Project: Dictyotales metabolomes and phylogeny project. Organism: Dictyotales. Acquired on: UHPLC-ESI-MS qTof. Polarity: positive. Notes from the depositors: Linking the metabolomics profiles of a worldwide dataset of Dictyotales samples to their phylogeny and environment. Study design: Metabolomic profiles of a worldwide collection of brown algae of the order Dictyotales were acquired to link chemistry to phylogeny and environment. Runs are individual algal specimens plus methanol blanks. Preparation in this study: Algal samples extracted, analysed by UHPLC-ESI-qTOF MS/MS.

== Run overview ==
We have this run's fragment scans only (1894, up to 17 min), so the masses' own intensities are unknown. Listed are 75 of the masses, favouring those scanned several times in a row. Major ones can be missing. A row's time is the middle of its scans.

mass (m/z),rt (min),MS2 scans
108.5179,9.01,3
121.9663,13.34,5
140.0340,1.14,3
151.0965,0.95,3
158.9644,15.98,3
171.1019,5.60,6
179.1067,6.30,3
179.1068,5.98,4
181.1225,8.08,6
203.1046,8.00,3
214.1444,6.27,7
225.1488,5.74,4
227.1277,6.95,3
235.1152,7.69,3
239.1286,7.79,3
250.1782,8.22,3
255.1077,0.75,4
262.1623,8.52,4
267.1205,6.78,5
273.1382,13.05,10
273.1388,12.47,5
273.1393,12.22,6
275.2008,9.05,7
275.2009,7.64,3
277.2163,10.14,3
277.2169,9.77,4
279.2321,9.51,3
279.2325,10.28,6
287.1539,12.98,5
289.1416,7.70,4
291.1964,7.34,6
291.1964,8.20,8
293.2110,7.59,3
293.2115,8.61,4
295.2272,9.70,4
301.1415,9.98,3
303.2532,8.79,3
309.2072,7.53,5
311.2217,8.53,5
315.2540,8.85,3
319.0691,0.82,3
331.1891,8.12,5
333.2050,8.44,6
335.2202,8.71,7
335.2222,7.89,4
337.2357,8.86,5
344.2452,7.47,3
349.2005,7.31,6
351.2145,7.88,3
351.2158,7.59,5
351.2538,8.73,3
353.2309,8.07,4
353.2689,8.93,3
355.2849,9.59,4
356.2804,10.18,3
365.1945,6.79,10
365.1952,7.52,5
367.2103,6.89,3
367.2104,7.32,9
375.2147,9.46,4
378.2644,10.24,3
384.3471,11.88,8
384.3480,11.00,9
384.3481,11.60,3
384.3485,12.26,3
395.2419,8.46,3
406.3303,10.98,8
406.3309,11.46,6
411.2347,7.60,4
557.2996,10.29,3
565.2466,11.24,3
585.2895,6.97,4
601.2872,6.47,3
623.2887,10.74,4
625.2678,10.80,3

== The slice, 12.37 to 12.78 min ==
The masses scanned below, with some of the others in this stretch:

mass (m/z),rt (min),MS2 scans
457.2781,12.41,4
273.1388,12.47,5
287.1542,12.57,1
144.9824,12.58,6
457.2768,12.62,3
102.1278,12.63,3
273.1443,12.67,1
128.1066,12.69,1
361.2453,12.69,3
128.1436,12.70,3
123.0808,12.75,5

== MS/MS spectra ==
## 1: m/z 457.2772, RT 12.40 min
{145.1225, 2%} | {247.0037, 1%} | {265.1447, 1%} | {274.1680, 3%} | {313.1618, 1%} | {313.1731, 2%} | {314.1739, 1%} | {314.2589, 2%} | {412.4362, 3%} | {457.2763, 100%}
Best ion formula, uncertain: C22H42NaO8+.

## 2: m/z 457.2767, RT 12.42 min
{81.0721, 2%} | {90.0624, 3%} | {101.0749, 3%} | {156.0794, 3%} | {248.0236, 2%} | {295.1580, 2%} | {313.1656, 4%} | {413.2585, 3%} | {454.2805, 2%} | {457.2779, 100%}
Best ion formula, uncertain: C22H42NaO8+. Another ion of the same compound would help confirm this.

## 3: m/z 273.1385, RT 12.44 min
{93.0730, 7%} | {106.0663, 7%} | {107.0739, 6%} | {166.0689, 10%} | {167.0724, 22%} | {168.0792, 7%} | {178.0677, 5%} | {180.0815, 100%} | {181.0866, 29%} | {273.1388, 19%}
C19H17N2+; most likely C19H16N2 as [M+H]+. No structure assigned. This scan alone may not settle the call.
Annotated peaks:
m/z 167.0724 C12H9N+•
m/z 180.0815 C13H10N+ (C6H7N lost)
m/z 273.1388 precursor

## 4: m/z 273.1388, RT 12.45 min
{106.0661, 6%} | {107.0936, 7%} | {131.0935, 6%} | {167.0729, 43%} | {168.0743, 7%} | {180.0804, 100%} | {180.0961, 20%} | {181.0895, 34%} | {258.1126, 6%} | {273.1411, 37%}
Composition C19H17N2+; not identified further. This scan alone may not settle the call.
Annotated peaks:
m/z 106.0661 C7H8N+
m/z 167.0729 C12H9N+•
m/z 180.0804 C13H10N+ (C6H7N lost)
m/z 181.0895 C13H11N+•
m/z 273.1411 precursor
Chance of each structure for C19H16N2 [M+H]+:
9-(2-pyridin-2-ylethyl)carbazole, c1ccc(CCn2c3ccccc3c3ccccc32)nc1, p=0.07
9-(2-pyridin-4-ylethyl)carbazole, c1ccc2c(c1)c1ccccc1n2CCc1ccncc1, p=0.05
none of these, p=0.88

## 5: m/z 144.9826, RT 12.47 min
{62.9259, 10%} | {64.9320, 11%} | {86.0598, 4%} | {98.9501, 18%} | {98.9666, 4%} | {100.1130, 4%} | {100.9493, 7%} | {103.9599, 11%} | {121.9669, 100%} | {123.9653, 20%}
Likely inorganic or metal-containing ion.

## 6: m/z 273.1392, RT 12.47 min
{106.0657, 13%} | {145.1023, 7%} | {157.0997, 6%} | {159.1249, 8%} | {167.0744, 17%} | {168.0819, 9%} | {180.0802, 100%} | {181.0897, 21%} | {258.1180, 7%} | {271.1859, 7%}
C19H17N2+; most likely C19H16N2 as [M+H]+. No structure assigned. This scan alone may not settle the call.
Annotated peaks:
m/z 106.0657 C7H8N+
m/z 145.1023 C11H13+
m/z 168.0819 C12H10N+
m/z 180.0802 C13H10N+ (C6H7N lost)
m/z 181.0897 C13H11N+•

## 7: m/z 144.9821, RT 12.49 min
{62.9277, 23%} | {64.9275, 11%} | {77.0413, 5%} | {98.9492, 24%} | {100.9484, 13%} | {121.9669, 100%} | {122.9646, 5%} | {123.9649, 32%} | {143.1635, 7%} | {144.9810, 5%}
Likely inorganic or metal-containing ion.

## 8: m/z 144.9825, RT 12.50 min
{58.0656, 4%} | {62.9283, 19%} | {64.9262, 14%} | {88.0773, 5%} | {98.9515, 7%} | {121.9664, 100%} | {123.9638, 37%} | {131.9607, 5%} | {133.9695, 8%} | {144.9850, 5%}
Likely inorganic or metal-containing ion.

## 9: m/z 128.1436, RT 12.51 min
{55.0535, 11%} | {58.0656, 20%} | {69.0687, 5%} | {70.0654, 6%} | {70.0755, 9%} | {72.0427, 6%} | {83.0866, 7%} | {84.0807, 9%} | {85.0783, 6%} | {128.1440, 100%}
C8H18N+; most likely C8H17N as [M+H]+. No structure assigned.
Annotated peaks:
m/z 55.0535 C4H7+ (C4H11N lost)
m/z 58.0656 C3H8N+ (C5H10 lost)
m/z 70.0654 C4H8N+ (C4H10 lost)
m/z 83.0866 C6H11+ (C2H7N lost)
m/z 84.0807 C5H10N+ (C3H8 lost)
m/z 128.1440 precursor
Chance of each structure for C8H17N [M+H]+:
3-ethyl-1,2,3-trimethylazetidine, CCC1(C)CN(C)C1C, p=0.08
N,N-dimethyl-2-propan-2-ylcyclopropan-1-amine, CC(C)C1CC1N(C)C, p=0.05
N,N,3-trimethyl-2-methylidenebutan-1-amine, C=C(CN(C)C)C(C)C, p=0.04
none of these, p=0.83

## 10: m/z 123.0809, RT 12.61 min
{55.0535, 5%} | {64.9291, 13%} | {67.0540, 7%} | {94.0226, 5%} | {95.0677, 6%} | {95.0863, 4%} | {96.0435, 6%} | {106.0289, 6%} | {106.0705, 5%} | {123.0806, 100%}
Composition C8H11O+; not identified further. This scan alone may not settle the call.

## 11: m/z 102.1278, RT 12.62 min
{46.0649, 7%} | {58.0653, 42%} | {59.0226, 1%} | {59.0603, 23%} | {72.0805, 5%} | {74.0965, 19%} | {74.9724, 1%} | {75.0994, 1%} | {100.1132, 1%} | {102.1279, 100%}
Likely Triethylamine, CCN(CC)CC (C6H15N, [M+H]+).
Annotated peaks:
m/z 46.0649 C2H8N+ (C4H8 lost)
m/z 58.0653 C3H8N+ (C3H8 lost)
m/z 72.0805 C4H10N+ (C2H6 lost)
m/z 74.0965 C4H12N+ (C2H4 lost)
m/z 102.1279 precursor
Chance of each structure for C6H15N [M+H]+:
Triethylamine, CCN(CC)CC, p=0.82
none of these, p=0.18

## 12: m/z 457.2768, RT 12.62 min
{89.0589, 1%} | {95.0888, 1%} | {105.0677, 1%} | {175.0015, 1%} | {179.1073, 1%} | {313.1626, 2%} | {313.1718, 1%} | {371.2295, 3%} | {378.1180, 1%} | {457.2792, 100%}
Best ion formula, uncertain: C22H42NaO8+.

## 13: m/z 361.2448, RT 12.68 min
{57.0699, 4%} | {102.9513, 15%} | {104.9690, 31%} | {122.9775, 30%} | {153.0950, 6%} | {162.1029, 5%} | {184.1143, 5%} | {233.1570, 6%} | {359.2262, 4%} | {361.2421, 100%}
Fragments with one fitting formula: 57.0699 C4H9+.

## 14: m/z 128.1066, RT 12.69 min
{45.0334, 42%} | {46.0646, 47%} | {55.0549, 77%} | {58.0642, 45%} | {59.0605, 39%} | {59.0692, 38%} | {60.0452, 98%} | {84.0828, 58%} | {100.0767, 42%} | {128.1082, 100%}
C7H14NO+; most likely C7H13NO as [M+H]+. No structure assigned. This scan alone may not settle the call.
Annotated peaks:
m/z 45.0334 C2H5O+ (C5H9N lost)
m/z 46.0646 C2H8N+ (C5H6O lost)
m/z 55.0549 C4H7+ (C3H7NO lost)
m/z 58.0642 C3H8N+ (C4H6O lost)
m/z 60.0452 C2H6NO+ (C5H8 lost)
m/z 100.0767 C5H10NO+ (C2H4 lost)
m/z 128.1082 precursor
Chance of each structure for C7H13NO [M+H]+:
N-Cyclohexylformamide, O=CNC1CCCCC1, p=0.31
2,2-dimethylpent-3-enamide, CC=CC(C)(C)C(N)=O, p=0.04
1-(pyrrolidin-1-yl)propan-2-one, CC(=O)CN1CCCC1, p=0.03
none of these, p=0.62

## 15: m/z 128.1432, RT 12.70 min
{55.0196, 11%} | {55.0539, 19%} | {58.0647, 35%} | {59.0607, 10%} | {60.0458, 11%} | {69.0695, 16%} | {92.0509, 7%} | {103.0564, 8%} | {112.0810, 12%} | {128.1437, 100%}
Composition C8H18N+; not identified further. This scan alone may not settle the call.

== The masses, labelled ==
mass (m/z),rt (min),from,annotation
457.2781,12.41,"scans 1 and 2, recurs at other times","tentatively C22H42NaO8+ (perhaps background, or a peak's tail)"
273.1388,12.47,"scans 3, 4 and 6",probably C19H16N2 [M+H]+
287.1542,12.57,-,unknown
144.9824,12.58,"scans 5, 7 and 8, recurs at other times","probably an inorganic or metal-containing ion (perhaps background, or a peak's tail)"
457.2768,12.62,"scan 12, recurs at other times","tentatively C22H42NaO8+ (perhaps background, or a peak's tail)"
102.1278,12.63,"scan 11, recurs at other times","likely Triethylamine, C6H15N [M+H]+, usually a lab contaminant (perhaps background, or a peak's tail)"
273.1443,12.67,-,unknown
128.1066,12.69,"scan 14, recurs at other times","probably C7H13NO [M+H]+ (perhaps background, or a peak's tail)"
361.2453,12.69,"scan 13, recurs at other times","unknown (perhaps background, or a peak's tail)"
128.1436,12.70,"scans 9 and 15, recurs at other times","probably C8H17N [M+H]+ (perhaps background, or a peak's tail)"
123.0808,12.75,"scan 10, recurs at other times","probably C8H11O+ (perhaps background, or a peak's tail)"